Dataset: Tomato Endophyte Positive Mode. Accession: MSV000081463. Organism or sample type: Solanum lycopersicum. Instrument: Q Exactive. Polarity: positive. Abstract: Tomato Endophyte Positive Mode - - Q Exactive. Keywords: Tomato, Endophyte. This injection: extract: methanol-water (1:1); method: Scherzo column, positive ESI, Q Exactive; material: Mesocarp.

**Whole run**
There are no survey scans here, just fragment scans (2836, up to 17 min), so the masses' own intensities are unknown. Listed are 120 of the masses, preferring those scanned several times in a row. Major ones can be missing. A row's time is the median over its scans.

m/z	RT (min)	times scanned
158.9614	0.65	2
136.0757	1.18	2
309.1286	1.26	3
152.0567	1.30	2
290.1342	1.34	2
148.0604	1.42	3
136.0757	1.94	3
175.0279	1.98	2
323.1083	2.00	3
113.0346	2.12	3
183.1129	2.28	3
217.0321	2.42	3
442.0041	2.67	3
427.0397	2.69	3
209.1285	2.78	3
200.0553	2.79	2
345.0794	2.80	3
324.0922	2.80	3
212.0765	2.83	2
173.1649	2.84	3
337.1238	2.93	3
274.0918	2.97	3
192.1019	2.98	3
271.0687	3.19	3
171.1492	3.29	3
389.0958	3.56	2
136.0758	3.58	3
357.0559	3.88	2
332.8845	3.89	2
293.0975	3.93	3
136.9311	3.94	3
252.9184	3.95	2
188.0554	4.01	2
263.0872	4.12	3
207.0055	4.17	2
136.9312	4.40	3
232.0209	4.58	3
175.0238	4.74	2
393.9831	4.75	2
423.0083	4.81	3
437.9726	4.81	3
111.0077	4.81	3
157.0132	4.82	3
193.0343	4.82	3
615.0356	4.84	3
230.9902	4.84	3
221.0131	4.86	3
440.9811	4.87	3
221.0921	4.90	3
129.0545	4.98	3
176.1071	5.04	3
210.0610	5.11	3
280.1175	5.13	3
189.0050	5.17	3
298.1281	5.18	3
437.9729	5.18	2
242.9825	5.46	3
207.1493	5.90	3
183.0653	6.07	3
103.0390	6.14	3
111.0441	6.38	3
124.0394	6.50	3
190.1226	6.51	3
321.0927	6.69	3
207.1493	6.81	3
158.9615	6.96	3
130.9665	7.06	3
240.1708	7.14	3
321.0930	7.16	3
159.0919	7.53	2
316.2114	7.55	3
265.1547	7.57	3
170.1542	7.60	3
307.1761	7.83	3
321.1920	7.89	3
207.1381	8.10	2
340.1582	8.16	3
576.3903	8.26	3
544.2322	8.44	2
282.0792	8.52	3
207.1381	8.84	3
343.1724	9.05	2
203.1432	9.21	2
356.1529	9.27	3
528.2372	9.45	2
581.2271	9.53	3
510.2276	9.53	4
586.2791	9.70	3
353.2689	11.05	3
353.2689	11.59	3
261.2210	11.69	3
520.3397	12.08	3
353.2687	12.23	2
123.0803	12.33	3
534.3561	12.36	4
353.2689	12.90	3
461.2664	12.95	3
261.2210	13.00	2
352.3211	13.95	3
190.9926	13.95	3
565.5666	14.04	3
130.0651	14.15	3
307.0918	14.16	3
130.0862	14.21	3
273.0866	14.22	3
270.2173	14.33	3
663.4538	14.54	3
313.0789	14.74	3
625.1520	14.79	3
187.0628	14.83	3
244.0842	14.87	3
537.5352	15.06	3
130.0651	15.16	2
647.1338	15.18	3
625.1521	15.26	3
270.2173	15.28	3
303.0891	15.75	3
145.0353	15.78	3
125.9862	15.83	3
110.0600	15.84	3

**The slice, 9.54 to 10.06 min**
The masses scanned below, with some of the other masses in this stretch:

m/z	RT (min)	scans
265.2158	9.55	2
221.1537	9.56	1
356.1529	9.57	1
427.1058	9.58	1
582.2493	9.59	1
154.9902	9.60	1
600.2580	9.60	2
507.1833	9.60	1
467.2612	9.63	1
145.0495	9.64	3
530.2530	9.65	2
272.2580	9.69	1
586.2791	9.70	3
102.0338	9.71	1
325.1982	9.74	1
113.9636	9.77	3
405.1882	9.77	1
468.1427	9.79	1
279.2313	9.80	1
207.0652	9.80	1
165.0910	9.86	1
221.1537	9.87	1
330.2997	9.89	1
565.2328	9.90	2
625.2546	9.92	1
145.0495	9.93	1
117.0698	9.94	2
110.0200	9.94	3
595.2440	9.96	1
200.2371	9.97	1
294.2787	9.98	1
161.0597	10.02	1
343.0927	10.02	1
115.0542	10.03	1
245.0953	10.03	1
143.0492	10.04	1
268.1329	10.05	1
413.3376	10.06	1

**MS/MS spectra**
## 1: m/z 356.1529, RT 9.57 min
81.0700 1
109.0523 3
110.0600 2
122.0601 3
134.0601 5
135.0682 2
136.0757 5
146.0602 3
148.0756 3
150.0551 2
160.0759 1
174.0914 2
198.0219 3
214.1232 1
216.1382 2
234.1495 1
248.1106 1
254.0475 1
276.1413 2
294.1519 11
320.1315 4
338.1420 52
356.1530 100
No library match. Formula candidates: C17H26NO5S+, score 0.89. Top candidate: [M+H]+ of C17H25NO5S. If C17H26NO5S+: assigned product ions: 338.1420 C17H24NO4S+, 320.1315 C17H22NO3S+, 294.1519 C16H24NO2S+, 198.0219 C8H8NO3S+, 150.0551 C8H8NO2+, 148.0756 C9H10NO+, 146.0602 C9H8NO+, 136.0757 C8H10NO+, 134.0601 C8H8NO+, 122.0601 C7H8NO+. Losses from the precursor: H2O to 338.1420.

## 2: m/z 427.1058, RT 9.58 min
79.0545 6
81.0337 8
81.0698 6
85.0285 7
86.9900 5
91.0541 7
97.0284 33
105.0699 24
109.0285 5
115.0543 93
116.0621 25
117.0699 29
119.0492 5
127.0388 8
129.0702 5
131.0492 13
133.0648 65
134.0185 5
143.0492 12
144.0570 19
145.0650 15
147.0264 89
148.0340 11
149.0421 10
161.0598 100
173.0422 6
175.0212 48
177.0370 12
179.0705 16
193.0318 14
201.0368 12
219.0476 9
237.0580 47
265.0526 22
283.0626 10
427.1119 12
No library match. Formula candidates: C19H23O9S+, score 0.88. If C19H23O9S+: fragment formulas: 283.0626 C13H15O5S+, 265.0526 C13H13O4S+, 237.0580 C12H13O3S+, 219.0476 C12H11O2S+, 201.0368 C12H9OS+, 193.0318 C10H9O2S+, 179.0705 C10H11O3+, 177.0370 C10H9OS+, 175.0212 C10H7OS+, 173.0422 C11H9S+, 161.0598 C10H9O2+, 149.0421 C9H9S+, 147.0264 C9H7S+, 145.0650 C10H9O+, 143.0492 C10H7O+, 133.0648 C9H9O+, 131.0492 C9H7O+, 129.0702 C10H9+, 127.0388 C6H7O3+, 119.0492 C8H7O+, 117.0699 C9H9+, 115.0543 C9H7+, 109.0285 C6H5O2+, 105.0699 C8H9+, 97.0284 C5H5O2+, 91.0541 C7H7+, 86.9900 C3H3OS+, 85.0285 C4H5O2+, 81.0698 C6H9+, 81.0337 C5H5O+, 79.0545 C6H7+. Losses from the precursor: C6H10O5 to 265.0526.

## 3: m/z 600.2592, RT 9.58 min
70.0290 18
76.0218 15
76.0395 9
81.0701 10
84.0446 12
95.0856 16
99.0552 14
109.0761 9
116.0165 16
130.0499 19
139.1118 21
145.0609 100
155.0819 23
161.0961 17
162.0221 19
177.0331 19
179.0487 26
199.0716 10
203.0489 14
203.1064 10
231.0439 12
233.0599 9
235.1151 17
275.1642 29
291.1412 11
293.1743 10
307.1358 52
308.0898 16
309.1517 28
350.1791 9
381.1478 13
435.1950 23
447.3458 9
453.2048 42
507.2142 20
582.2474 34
C27H42N3O10S+; most likely C27H41N3O10S as [M+H]+. No structure assigned. Estimated probability 0.71.
Assigned peaks: 70.0290 C3H4NO+; 76.0218 C2H6NS+; 76.0395 C2H6NO2+; 81.0701 C6H9+; 84.0446 C4H6NO+; 95.0856 C7H11+; 99.0552 C4H7N2O+; 109.0761 C6H9N2+; 116.0165 C4H6NOS+; 130.0499 C5H8NO3+; 139.1118 C9H15O+; 145.0609 C5H9N2O3+; 155.0819 C7H11N2O2+; 161.0961 C11H13O+; 162.0221 C5H8NO3S+; 199.0716 C8H11N2O4+; 203.1064 C13H15O2+; 235.1151 C14H19OS+; 275.1642 C17H23O3+; 291.1412 C17H23O2S+; 293.1743 C17H25O4+; 307.1358 C17H23O3S+; 309.1517 C17H25O3S+; 350.1791 C19H28NO3S+; 381.1478 C18H25N2O5S+; 435.1950 C22H31N2O5S+; 453.2048 C22H33N2O6S+; 582.2474 C27H40N3O9S+ (loss of H2O)

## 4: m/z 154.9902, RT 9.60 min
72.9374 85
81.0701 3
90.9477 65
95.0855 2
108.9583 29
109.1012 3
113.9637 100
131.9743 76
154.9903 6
Likely inorganic or metal-containing ion. Estimated probability 0.80.

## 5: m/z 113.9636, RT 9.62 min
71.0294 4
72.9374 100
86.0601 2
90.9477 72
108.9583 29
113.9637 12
Reads as iron adduct ion (FeC2H4NO+). Estimated probability 0.97.

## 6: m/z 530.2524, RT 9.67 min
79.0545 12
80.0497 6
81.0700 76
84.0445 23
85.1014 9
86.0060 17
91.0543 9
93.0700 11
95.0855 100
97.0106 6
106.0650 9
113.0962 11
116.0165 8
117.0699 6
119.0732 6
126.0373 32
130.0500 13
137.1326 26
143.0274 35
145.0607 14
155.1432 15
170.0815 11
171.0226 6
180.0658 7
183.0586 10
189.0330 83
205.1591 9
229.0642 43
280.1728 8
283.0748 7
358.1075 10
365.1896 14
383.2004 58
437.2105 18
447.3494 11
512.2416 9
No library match. Formula candidates: C24H40N3O8S+, score 0.37. Small ions: 170.0815 C8H12NO3+, 155.1432 C10H19O+, 145.0607 C5H9N2O3+, 137.1326 C10H17+, 130.0500 C5H8NO3+, 117.0699 C9H9+, 113.0962 C7H13O+, 106.0650 C7H8N+, 95.0855 C7H11+, 93.0700 C7H9+, 91.0543 C7H7+, 85.1014 C6H13+, 84.0445 C4H6NO+, 81.0700 C6H9+, 80.0497 C5H6N+, 79.0545 C6H7+.

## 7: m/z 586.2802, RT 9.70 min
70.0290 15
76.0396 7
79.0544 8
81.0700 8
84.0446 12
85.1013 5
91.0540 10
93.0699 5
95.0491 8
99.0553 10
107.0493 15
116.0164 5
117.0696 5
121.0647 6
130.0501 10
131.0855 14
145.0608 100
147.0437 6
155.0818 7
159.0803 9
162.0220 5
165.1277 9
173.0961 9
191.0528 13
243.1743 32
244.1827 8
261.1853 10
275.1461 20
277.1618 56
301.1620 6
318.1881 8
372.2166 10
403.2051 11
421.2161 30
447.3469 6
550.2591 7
Best ion formula, uncertain: C27H44N3O9S+. Estimated probability 0.50.
Assigned peaks: 70.0290 C3H4NO+; 76.0396 C2H6NO2+; 79.0544 C6H7+; 81.0700 C6H9+; 84.0446 C4H6NO+; 85.1013 C6H13+; 91.0540 C7H7+; 93.0699 C7H9+; 95.0491 C6H7O+; 99.0553 C4H7N2O+; 107.0493 C7H7O+; 116.0164 C4H6NOS+; 117.0696 C9H9+; 121.0647 C8H9O+; 130.0501 C5H8NO3+; 131.0855 C10H11+; 145.0608 C5H9N2O3+; 147.0437 C9H7O2+; 155.0818 C7H11N2O2+; 159.0803 C11H11O+; 162.0220 C5H8NO3S+; 165.1277 C11H17O+; 173.0961 C12H13O+; 191.0528 C11H11OS+; 243.1743 C17H23O+; 261.1853 C17H25O2+; 275.1461 C17H23OS+; 277.1618 C17H25OS+; 318.1881 C19H28NOS+; 403.2051 C22H31N2O3S+; 421.2161 C22H33N2O4S+; 550.2591 C27H40N3O7S+ (loss of 2 H2O)

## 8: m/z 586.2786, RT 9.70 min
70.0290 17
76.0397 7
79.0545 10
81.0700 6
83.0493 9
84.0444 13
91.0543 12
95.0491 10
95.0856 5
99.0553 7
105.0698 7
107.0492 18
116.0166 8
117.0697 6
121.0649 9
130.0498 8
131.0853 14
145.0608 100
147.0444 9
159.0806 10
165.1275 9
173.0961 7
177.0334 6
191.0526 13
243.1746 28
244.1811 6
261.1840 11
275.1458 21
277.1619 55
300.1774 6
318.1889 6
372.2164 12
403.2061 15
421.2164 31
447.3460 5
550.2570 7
Best ion formula, uncertain: C27H44N3O9S+. Estimated probability 0.50.
Assigned peaks: 70.0290 C3H4NO+; 76.0397 C2H6NO2+; 79.0545 C6H7+; 81.0700 C6H9+; 83.0493 C5H7O+; 84.0444 C4H6NO+; 91.0543 C7H7+; 95.0491 C6H7O+; 95.0856 C7H11+; 99.0553 C4H7N2O+; 105.0698 C8H9+; 107.0492 C7H7O+; 116.0166 C4H6NOS+; 117.0697 C9H9+; 121.0649 C8H9O+; 130.0498 C5H8NO3+; 131.0853 C10H11+; 145.0608 C5H9N2O3+; 147.0444 C9H7O2+; 159.0806 C11H11O+; 165.1275 C11H17O+; 173.0961 C12H13O+; 191.0526 C11H11OS+; 243.1746 C17H23O+; 244.1811 C15H22N3+; 275.1458 C17H23OS+; 277.1619 C17H25OS+; 318.1889 C19H28NOS+; 550.2570 C27H40N3O7S+ (loss of 2 H2O)

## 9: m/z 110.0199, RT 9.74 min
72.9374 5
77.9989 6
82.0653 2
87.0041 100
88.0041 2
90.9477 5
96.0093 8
Likely inorganic or metal-containing ion. This scan alone may not settle the call. Estimated probability 0.90.

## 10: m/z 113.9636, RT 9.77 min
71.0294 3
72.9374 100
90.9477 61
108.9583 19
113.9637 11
Reads as iron adduct ion (FeC2H4NO+). Estimated probability 0.97.

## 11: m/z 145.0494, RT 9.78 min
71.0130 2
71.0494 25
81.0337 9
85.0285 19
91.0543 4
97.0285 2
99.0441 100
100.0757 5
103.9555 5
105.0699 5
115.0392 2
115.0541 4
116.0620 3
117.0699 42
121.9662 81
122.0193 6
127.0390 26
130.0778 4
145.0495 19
The ion is C6H9O4+. Estimated probability 1.00.
Assigned peaks: 71.0494 C4H7O+ (loss of C2H2O3); 81.0337 C5H5O+ (loss of CH2O2 + H2O); 85.0285 C4H5O2+ (loss of C2H4O2); 99.0441 C5H7O2+ (loss of CH2O2); 127.0390 C6H7O3+ (loss of H2O); 145.0495 C6H9O4+ (precursor)

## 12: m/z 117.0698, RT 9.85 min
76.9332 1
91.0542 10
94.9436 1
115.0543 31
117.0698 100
The ion is C9H9+.

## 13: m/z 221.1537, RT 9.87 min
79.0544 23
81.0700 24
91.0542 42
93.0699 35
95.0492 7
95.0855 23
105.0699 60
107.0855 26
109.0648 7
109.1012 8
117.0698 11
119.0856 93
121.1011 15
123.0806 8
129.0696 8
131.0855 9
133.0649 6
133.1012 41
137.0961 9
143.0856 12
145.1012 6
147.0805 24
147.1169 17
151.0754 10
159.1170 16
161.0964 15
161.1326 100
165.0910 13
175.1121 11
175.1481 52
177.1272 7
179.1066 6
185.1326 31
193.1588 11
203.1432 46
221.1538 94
The ion is C14H21O2+. Estimated probability 1.00.
Assigned peaks: 79.0544 C6H7+; 81.0700 C6H9+; 91.0542 C7H7+; 93.0699 C7H9+; 95.0492 C6H7O+; 95.0855 C7H11+; 105.0699 C8H9+; 107.0855 C8H11+; 109.0648 C7H9O+; 109.1012 C8H13+; 117.0698 C9H9+; 119.0856 C9H11+; 121.1011 C9H13+; 123.0806 C8H11O+ (loss of C6H10O); 131.0855 C10H11+ (loss of C4H10O2); 133.0649 C9H9O+ (loss of C5H12O); 133.1012 C10H13+ (loss of C4H8O2); 137.0961 C9H13O+ (loss of C5H8O); 143.0856 C11H11+; 145.1012 C11H13+ (loss of C3H8O2); 147.0805 C10H11O+ (loss of C4H10O); 147.1169 C11H15+ (loss of C3H6O2); 151.0754 C9H11O2+ (loss of C5H10); 159.1170 C12H15+ (loss of C2H6O2); 161.0964 C11H13O+ (loss of C3H8O); 161.1326 C12H17+ (loss of C2H4O2); 165.0910 C10H13O2+ (loss of C4H8); 175.1121 C12H15O+ (loss of C2H6O); 175.1481 C13H19+ (loss of CH2O2); 177.1272 C12H17O+ (loss of C2H4O); 179.1066 C11H15O2+ (loss of C3H6); 185.1326 C14H17+ (loss of 2 H2O); 193.1588 C13H21O+ (loss of CO); 203.1432 C14H19O+ (loss of H2O); 221.1538 C14H21O2+ (precursor)

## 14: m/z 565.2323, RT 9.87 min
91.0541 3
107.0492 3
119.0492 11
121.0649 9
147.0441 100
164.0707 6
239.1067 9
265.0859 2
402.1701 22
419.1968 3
[M+H]+ of C34H32N2O6; best candidate, uncertain: O=C(C=Cc1ccc2c(c1)C(C(=O)NCCc1ccc(O)cc1)C(c1ccc(O)cc1)O2)NCCc1ccc(O)cc1. Estimated probability 0.62. Class: 2-arylbenzofuran flavonoids. This scan alone may not settle the call.
Assigned peaks: 119.0492 C8H7O+; 121.0649 C8H9O+; 147.0441 C9H7O2+; 164.0707 C9H10NO2+; 239.1067 C16H15O2+; 402.1701 C25H24NO4+
Ranked candidates for C34H32N2O6 [M+H]+: O=C(C=Cc1ccc2c(c1)C(C(=O)NCCc1ccc(O)cc1)C(c1ccc(O)cc1)O2)NCCc1ccc(O)cc1 62%; none of these 38%

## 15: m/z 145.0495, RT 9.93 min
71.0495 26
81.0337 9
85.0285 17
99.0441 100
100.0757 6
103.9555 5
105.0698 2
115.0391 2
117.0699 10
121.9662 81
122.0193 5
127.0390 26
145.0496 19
The ion is C6H9O4+. Estimated probability 1.00.
Assigned peaks: 71.0495 C4H7O+ (loss of C2H2O3); 81.0337 C5H5O+ (loss of CH2O2 + H2O); 85.0285 C4H5O2+ (loss of C2H4O2); 99.0441 C5H7O2+ (loss of CH2O2); 127.0390 C6H7O3+ (loss of H2O); 145.0496 C6H9O4+ (precursor)

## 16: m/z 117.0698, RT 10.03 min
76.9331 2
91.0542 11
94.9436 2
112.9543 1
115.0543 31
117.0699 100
The ion is C9H9+.

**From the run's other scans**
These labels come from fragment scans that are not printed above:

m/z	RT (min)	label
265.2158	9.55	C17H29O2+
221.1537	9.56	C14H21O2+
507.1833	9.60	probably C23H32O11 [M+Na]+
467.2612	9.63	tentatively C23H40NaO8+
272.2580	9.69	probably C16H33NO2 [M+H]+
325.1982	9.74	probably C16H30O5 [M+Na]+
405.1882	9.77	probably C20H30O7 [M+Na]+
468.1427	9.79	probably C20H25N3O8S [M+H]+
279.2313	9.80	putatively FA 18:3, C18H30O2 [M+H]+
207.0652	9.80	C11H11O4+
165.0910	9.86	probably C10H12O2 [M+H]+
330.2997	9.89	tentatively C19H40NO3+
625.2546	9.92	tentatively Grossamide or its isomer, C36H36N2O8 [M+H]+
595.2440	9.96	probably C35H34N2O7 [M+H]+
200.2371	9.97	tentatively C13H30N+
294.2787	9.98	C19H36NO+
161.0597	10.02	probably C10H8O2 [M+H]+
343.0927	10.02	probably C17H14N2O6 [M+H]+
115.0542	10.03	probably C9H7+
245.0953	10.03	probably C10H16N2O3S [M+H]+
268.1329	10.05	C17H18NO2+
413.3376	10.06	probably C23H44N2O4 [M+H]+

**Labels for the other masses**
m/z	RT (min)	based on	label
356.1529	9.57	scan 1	not assigned
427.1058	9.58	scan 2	not assigned
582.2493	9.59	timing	probably [M+H-H2O]+ of the molecule that gives 600.2580 (C27H41N3O10S)
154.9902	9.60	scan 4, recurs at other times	probably an inorganic or metal-containing ion (perhaps background, or a peak's tail)
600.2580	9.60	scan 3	probably C27H41N3O10S [M+H]+
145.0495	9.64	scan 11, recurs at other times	C6H9O4+ (perhaps background, or a peak's tail)
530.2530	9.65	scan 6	not assigned
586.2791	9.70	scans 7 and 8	tentatively C27H44N3O9S+
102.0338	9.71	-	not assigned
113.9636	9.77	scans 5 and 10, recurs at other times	probably an iron adduct ion (perhaps background, or a peak's tail)
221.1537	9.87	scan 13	C14H21O2+
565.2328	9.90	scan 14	tentatively O=C(C=Cc1ccc2c(c1)C(C(=O)NCCc1ccc(O)cc1)C(c1ccc(O)cc1)O2)NCCc1ccc(O)cc1, C34H32N2O6 [M+H]+
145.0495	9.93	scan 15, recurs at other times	C6H9O4+ (perhaps background, or a peak's tail)
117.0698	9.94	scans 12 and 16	probably C9H9+
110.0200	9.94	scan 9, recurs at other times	probably an inorganic or metal-containing ion (perhaps background, or a peak's tail)
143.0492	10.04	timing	probably [M+H-H2O]+ of the molecule that gives 161.0597 (C10H8O2)

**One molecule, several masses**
- At 9.60 min, 2 masses probably come from one molecule, C27H41N3O10S: 600.2580 [M+H]+ and 582.2493 [M+H-H2O]+.
- At 10.02 min, 2 masses probably come from one molecule, C10H8O2: 161.0597 [M+H]+ and 143.0492 [M+H-H2O]+.